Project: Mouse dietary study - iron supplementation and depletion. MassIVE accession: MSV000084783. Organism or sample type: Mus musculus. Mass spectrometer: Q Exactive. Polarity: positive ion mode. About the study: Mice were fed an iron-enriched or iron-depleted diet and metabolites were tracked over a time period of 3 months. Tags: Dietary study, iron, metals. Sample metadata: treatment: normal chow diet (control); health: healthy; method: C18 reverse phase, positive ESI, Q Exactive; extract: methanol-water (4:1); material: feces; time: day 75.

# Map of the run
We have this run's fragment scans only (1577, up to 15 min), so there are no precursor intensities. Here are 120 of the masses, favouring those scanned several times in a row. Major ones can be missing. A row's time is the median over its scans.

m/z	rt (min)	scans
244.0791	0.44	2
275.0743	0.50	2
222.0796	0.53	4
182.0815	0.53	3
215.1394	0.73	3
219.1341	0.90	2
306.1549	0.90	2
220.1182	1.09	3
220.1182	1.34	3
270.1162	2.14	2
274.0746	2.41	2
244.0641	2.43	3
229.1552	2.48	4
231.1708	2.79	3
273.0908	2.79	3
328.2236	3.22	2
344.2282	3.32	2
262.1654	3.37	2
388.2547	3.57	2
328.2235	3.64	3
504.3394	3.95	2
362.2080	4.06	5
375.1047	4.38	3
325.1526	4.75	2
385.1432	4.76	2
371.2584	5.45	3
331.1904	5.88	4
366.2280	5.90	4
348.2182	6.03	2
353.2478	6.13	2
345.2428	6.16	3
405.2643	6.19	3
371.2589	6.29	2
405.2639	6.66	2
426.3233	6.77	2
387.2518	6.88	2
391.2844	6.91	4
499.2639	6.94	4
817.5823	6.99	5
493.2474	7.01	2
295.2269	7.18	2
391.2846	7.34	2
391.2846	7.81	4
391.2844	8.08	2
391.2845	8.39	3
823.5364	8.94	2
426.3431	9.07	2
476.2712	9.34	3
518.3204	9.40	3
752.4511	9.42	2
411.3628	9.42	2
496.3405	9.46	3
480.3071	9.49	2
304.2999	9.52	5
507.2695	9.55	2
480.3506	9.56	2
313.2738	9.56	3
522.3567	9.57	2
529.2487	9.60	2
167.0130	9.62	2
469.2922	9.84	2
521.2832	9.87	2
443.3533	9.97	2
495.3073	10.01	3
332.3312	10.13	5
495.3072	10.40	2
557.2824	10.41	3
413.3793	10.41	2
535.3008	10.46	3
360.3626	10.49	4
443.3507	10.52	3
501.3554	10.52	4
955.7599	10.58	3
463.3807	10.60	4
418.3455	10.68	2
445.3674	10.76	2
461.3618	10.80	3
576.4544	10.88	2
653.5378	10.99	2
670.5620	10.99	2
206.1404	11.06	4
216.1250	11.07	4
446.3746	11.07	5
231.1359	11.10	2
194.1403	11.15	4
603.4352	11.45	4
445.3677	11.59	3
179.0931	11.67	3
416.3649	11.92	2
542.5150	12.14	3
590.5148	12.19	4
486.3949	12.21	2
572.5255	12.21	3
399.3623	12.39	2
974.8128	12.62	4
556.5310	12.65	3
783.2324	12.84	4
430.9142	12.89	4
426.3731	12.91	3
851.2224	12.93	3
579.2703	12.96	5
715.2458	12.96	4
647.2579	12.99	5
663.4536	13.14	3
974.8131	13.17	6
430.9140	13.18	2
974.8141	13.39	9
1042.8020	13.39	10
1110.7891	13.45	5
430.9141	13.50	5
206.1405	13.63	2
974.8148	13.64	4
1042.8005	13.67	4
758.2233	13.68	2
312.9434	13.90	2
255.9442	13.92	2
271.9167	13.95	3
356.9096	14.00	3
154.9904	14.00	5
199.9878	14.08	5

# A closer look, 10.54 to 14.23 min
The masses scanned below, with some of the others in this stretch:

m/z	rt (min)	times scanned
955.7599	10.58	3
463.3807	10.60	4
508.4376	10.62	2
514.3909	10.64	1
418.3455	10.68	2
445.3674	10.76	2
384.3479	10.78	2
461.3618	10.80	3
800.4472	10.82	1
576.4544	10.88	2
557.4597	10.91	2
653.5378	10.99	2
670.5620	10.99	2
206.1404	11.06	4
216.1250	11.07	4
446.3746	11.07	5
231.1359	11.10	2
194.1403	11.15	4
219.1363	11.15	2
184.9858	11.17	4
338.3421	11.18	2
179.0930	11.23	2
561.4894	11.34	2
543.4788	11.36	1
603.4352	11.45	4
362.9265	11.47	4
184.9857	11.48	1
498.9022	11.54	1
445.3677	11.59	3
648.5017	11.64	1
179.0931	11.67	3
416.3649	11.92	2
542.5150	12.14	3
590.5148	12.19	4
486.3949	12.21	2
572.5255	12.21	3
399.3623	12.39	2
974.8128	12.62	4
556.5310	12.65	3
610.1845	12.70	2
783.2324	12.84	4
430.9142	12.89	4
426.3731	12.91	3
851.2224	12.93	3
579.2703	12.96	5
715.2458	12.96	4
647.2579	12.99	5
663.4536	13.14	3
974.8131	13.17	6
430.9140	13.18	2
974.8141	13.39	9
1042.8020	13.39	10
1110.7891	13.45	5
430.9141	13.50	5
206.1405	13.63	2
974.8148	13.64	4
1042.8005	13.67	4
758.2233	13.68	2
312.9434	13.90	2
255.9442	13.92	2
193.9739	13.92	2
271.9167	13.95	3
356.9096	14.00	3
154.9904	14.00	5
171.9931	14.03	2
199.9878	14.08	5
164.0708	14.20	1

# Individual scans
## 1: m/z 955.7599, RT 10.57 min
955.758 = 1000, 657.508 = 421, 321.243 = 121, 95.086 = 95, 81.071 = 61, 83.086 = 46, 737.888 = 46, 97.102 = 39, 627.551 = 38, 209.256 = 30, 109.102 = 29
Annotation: Best ion formula, uncertain: C57H104NaO9+.
Peaks:
955.758 C57H104NaO9+ precursor
321.243 C20H33O3+
109.102 C8H13+
97.102 C7H13+
95.086 C7H11+
83.086 C6H11+
81.071 C6H9+

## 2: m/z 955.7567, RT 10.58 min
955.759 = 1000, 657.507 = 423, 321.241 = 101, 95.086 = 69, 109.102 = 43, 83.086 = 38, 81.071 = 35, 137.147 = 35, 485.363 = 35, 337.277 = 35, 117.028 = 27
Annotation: Best ion formula, uncertain: C57H104NaO9+.
Peaks:
955.759 C57H104NaO9+ precursor
657.507 C39H70NaO6+
321.241 C18H34NaO3+
109.102 C8H13+
95.086 C7H11+
83.086 C6H11+
81.071 C6H9+

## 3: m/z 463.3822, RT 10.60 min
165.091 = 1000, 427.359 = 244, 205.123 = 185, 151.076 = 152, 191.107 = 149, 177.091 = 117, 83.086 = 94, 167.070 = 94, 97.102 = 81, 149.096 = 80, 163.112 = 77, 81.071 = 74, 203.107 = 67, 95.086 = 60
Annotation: Ranked ion formulas (unconfirmed): C26H55O4S+ 0.21. Fragments with one fitting formula: 149.096 C10H13O+, 97.102 C7H13+, 95.086 C7H11+, 83.086 C6H11+, 81.071 C6H9+.

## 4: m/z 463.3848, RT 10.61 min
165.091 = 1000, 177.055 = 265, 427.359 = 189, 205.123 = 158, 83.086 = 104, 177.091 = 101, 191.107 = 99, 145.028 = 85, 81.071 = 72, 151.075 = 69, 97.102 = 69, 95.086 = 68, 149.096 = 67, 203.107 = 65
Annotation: Fragments with one fitting formula: 97.102 C7H13+, 95.086 C7H11+, 83.086 C6H11+, 81.071 C6H9+.

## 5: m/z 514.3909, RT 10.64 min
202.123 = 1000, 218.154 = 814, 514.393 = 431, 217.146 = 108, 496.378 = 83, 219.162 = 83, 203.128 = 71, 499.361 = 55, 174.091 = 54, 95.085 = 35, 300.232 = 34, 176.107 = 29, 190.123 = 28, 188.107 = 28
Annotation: Ranked ion formulas (unconfirmed): C32H52NO4+ 0.79. Assuming C32H52NO4+: peaks explained: 496.378 C32H50NO3+, 218.154 C14H20NO+, 202.123 C13H16NO+, 174.091 C11H12NO+.

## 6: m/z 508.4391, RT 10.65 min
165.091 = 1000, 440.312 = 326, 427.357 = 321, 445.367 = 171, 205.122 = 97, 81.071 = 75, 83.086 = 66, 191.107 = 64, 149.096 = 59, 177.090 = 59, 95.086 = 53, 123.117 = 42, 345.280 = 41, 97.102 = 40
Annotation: Ion C31H58NO4+, likely [M+NH4]+ of C31H54O4; structure open. Likely class: Prenol lipids.
Peaks:
427.357 C29H47O2+
205.122 C13H17O2+
191.107 C12H15O2+
165.091 C10H13O2+
149.096 C10H13O+
123.117 C9H15+
95.086 C7H11+
83.086 C6H11+
81.071 C6H9+

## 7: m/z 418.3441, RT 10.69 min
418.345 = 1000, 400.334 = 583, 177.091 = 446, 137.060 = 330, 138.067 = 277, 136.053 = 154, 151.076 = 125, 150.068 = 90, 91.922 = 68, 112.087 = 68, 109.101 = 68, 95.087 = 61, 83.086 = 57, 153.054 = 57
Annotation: Ranked ion formulas (unconfirmed): C25H44N3O2+ 0.23. Mass differences fit H2O to 400.334. Fragments with one fitting formula: 112.087 C5H10N3+, 109.101 C8H13+, 95.087 C7H11+, 83.086 C6H11+.

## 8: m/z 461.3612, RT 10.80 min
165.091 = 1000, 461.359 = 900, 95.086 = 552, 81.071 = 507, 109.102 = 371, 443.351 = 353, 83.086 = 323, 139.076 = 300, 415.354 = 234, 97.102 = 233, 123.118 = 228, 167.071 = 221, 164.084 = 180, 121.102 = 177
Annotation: Ranked ion formulas (unconfirmed): C29H49O4+ 0.88. Assuming C29H49O4+: fragment formulas: 167.071 C9H11O3+, 165.091 C10H13O2+, 139.076 C8H11O2+, 123.118 C9H15+, 121.102 C9H13+, 109.102 C8H13+, 97.102 C7H13+, 95.086 C7H11+, 83.086 C6H11+, 81.071 C6H9+. Mass differences fit H2O to 443.351.

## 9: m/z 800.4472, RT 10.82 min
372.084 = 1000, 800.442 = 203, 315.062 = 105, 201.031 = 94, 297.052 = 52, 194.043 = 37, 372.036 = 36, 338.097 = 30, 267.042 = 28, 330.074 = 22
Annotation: Best ion formula, uncertain: C41H67N3NaO9S+.
Structure candidates for C41H67N3O9S [M+Na]+, most likely first:
CC(=O)NC(CCC(=O)NC(CSCc1c(O)c(C)c(C)c2c1CCC(C)(CCCC(C)CCCC(C)CCCC(C)C)O2)C(=O)NCC(=O)O)C(=O)O (in silico), p=0.14
not listed, p=0.86

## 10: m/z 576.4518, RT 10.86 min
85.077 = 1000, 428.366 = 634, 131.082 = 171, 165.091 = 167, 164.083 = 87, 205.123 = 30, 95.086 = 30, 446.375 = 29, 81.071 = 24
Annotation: Fragments with one fitting formula: 131.082 C5H11N2O2+, 85.077 C4H9N2+.

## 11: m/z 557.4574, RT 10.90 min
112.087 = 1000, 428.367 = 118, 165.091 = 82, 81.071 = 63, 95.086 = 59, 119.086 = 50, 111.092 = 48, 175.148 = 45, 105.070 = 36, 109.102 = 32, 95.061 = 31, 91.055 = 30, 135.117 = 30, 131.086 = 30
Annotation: The ion is C36H61O4+. This scan alone may not settle the call.

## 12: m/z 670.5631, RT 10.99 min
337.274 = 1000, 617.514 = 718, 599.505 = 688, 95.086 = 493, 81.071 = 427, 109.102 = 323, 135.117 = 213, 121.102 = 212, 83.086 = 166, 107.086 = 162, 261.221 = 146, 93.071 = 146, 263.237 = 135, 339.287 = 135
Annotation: Ion C39H76NO7+, likely [M+NH4]+ of C39H72O7; structure open.
Peaks:
617.514 C39H69O5+ (2 H2O + NH3 lost)
599.505 C39H67O4+
337.274 C21H37O3+
263.237 C18H31O+
261.221 C18H29O+
135.117 C10H15+
121.102 C9H13+
109.102 C8H13+
107.086 C8H11+
95.086 C7H11+
93.071 C7H9+
83.086 C6H11+
81.071 C6H9+

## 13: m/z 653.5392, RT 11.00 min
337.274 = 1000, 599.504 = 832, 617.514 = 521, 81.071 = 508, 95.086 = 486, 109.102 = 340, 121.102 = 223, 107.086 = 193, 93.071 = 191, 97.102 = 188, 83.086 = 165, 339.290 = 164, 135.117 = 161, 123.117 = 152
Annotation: Appears at about the same time as scan 12, and the two masses fit one molecule, C39H72O7, as [M+NH4]+ there and [M+H]+ here. That would make the ion C39H73O7+.
Peaks:
617.514 C39H69O5+ (2 H2O lost)
599.504 C39H67O4+ (3 H2O lost)
339.290 C21H39O3+
337.274 C21H37O3+
135.117 C10H15+
123.117 C9H15+
121.102 C9H13+
109.102 C8H13+
107.086 C8H11+
97.102 C7H13+
95.086 C7H11+
93.071 C7H9+
83.086 C6H11+
81.071 C6H9+

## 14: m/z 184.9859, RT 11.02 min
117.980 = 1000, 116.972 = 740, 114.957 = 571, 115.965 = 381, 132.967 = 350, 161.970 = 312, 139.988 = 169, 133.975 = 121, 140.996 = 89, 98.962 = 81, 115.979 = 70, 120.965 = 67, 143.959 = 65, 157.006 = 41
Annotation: Likely inorganic or metal-containing ion.

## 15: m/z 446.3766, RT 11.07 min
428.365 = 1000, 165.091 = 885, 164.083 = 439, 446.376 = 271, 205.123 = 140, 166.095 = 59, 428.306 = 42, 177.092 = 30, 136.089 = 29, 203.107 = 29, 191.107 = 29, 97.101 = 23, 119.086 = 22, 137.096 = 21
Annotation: Ranked ion formulas (unconfirmed): C25H53NO3P+ 0.18.

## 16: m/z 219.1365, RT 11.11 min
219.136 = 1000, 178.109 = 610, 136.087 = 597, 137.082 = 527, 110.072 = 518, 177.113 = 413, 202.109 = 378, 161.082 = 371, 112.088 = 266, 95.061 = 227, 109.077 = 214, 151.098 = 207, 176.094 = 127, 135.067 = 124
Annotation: Best ion formula, uncertain: C10H15N6+.
Peaks:
219.136 C10H15N6+ precursor
202.109 C10H12N5+ (NH3 lost)
178.109 C8H12N5+ (C2H3N lost)
176.094 C8H10N5+ (C2H5N lost)
161.082 C8H9N4+ (C2H6N2 lost)
151.098 C7H11N4+ (C3H4N2 lost)
137.082 C6H9N4+ (C4H6N2 lost)
136.087 C7H10N3+ (C3H5N3 lost)
135.067 C6H7N4+ (C4H8N2 lost)
112.088 C5H10N3+
110.072 C5H8N3+
109.077 C6H9N2+
95.061 C5H7N2+

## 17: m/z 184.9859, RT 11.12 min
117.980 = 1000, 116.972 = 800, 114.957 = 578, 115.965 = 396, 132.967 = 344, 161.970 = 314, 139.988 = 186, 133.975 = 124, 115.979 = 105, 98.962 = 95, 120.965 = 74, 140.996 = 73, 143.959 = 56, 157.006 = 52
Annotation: Likely inorganic or metal-containing ion.

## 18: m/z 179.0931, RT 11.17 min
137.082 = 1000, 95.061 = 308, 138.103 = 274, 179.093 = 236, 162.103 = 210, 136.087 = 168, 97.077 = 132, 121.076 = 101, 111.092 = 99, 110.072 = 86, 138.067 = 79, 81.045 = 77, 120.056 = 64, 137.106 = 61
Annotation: Ion C8H11N4O+, likely [M+H]+ of C8H10N4O; structure open.
Peaks:
179.093 C8H11N4O+ precursor
138.067 C6H8N3O+ (C2H3N lost)
137.082 C6H9N4+ (C2H2O lost)
136.087 C7H10N3+ (HNCO lost)
121.076 C7H9N2+ (CH2N2O lost)
120.056 C6H6N3+ (C2H5NO lost)
111.092 C6H11N2+ (C2N2O lost)
110.072 C5H8N3+ (C3H3NO lost)
97.077 C5H9N2+ (C3H2N2O lost)
95.061 C5H7N2+ (C3H4N2O lost)
81.045 C4H5N2+ (C4H6N2O lost)

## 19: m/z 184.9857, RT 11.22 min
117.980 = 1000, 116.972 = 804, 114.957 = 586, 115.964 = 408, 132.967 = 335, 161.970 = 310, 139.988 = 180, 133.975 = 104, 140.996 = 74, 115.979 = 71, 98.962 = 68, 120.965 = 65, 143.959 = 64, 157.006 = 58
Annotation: Likely inorganic or metal-containing ion.

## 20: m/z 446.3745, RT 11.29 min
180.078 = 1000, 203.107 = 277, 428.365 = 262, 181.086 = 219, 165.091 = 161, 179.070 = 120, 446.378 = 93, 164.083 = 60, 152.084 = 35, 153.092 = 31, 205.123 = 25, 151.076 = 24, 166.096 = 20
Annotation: Ranked ion formulas (unconfirmed): C25H53NO3P+ 0.09. Mass differences fit H2O to 428.365.

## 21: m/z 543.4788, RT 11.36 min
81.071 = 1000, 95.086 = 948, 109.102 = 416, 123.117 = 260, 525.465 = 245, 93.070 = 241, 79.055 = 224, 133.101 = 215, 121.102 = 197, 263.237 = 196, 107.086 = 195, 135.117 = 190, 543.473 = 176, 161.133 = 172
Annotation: The ion is C36H63O3+.
Structure candidates, most likely first:
CCCCCC=CCC=CCCCCCCCC(=O)OC(=O)CCCCCCCC=CCC=CCCCCC as [M+H]+, p=0.06
CCCCCCC1C=CC(CCCCCCCC(=O)O)C(C=CCCCCCCCC(=O)O)C1CCCCCC as [M+H-H2O]+, p=0.04
not listed, p=0.90
Peaks:
543.473 C36H63O3+ precursor
263.237 C18H31O+
161.133 C12H17+
135.117 C10H15+
133.101 C10H13+
123.117 C9H15+
121.102 C9H13+
109.102 C8H13+
107.086 C8H11+
95.086 C7H11+
93.070 C7H9+
81.071 C6H9+
79.055 C6H7+

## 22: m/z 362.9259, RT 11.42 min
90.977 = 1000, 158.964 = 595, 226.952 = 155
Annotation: Likely salt cluster ion.

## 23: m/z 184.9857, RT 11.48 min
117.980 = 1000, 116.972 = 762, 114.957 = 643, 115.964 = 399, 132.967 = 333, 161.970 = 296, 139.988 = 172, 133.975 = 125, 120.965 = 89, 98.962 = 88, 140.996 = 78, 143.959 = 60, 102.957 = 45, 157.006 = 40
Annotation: Likely inorganic or metal-containing ion.

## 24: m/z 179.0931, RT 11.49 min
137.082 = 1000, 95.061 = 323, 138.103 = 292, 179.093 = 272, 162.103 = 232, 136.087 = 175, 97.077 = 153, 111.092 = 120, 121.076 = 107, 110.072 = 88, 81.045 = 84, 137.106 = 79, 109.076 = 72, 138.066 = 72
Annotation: Ion C8H11N4O+, likely [M+H]+ of C8H10N4O; structure open.
Peaks:
179.093 C8H11N4O+ precursor
138.066 C6H8N3O+ (C2H3N lost)
137.082 C6H9N4+ (C2H2O lost)
136.087 C7H10N3+ (HNCO lost)
121.076 C7H9N2+ (CH2N2O lost)
111.092 C6H11N2+ (C2N2O lost)
110.072 C5H8N3+ (C3H3NO lost)
109.076 C6H9N2+ (C2H2N2O lost)
97.077 C5H9N2+ (C3H2N2O lost)
95.061 C5H7N2+ (C3H4N2O lost)
81.045 C4H5N2+ (C4H6N2O lost)

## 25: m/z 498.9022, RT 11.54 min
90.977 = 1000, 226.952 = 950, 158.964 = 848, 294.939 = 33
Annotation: Likely salt cluster ion.

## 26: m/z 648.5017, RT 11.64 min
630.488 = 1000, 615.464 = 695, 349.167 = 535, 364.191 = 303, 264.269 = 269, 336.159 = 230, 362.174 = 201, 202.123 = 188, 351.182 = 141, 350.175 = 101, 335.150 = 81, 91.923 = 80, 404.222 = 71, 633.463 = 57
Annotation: Best ion formula, uncertain: C42H66NO4+.
Peaks:
630.488 C42H64NO3+ (H2O lost)
615.464 C41H61NO3+•
364.191 C23H26NO3+
350.175 C22H24NO3+
349.167 C22H23NO3+•
336.159 C21H22NO3+
264.269 C18H34N+
202.123 C13H16NO+

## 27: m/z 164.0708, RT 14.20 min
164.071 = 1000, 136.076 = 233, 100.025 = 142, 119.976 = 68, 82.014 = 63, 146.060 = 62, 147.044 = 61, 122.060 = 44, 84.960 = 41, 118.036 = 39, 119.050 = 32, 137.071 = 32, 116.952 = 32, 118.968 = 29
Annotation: Ion C9H10NO2+, likely [M+H]+ of C9H9NO2; structure open.

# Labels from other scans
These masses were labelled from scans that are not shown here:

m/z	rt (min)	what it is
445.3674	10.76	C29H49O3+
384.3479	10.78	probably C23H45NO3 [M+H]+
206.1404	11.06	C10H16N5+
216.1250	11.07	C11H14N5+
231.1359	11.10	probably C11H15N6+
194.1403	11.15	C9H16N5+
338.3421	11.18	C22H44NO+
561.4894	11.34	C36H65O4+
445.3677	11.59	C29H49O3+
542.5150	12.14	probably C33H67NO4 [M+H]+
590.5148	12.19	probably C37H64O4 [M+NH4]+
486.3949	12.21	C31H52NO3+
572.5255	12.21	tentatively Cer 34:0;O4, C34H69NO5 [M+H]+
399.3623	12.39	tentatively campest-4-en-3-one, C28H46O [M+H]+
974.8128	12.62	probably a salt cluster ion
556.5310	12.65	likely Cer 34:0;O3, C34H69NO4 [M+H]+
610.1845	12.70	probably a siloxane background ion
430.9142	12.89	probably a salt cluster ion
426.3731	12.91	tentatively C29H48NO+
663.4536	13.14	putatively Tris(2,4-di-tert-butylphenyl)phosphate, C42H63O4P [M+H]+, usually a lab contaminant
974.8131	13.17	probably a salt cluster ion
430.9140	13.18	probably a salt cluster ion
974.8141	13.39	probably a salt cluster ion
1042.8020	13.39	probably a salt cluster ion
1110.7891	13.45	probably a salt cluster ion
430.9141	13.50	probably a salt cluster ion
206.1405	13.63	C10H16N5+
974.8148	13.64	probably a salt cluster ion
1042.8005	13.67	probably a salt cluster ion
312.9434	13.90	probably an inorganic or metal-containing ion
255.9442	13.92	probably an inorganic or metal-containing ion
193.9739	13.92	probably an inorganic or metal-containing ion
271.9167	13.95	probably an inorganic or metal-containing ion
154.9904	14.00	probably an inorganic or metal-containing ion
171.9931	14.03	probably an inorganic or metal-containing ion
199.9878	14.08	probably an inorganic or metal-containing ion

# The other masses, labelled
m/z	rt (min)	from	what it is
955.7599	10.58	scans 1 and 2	tentatively C57H104NaO9+
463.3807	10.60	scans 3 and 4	not assigned
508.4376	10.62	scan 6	probably C31H54O4 [M+NH4]+
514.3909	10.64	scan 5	not assigned
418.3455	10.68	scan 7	not assigned
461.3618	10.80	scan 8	not assigned
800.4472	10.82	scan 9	tentatively C41H67N3NaO9S+
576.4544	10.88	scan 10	not assigned
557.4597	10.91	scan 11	probably C36H61O4+
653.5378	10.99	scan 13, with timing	probably [M+H]+ of the molecule that gives 670.5620 (C39H72O7)
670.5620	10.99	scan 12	probably C39H72O7 [M+NH4]+
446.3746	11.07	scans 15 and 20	not assigned
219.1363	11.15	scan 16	tentatively C10H15N6+
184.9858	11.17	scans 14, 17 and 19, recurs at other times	probably an inorganic or metal-containing ion (perhaps background, or a peak's tail)
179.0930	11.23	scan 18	probably C8H10N4O [M+H]+
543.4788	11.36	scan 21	C36H63O3+
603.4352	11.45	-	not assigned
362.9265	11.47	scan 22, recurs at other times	probably a salt cluster ion (perhaps background, or a peak's tail)
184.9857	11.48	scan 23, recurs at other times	probably an inorganic or metal-containing ion (perhaps background, or a peak's tail)
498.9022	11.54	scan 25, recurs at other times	probably a salt cluster ion (perhaps background, or a peak's tail)
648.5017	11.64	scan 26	tentatively C42H66NO4+
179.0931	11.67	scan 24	probably C8H10N4O [M+H]+
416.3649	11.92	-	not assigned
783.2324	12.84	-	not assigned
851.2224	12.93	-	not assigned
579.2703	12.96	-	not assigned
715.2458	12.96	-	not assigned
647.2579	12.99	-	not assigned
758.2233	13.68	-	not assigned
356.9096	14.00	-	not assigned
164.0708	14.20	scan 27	probably C9H9NO2 [M+H]+

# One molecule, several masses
- At 10.99 min, 2 masses probably come from one molecule, C39H72O7: 670.5620 [M+NH4]+ and 653.5378 [M+H]+.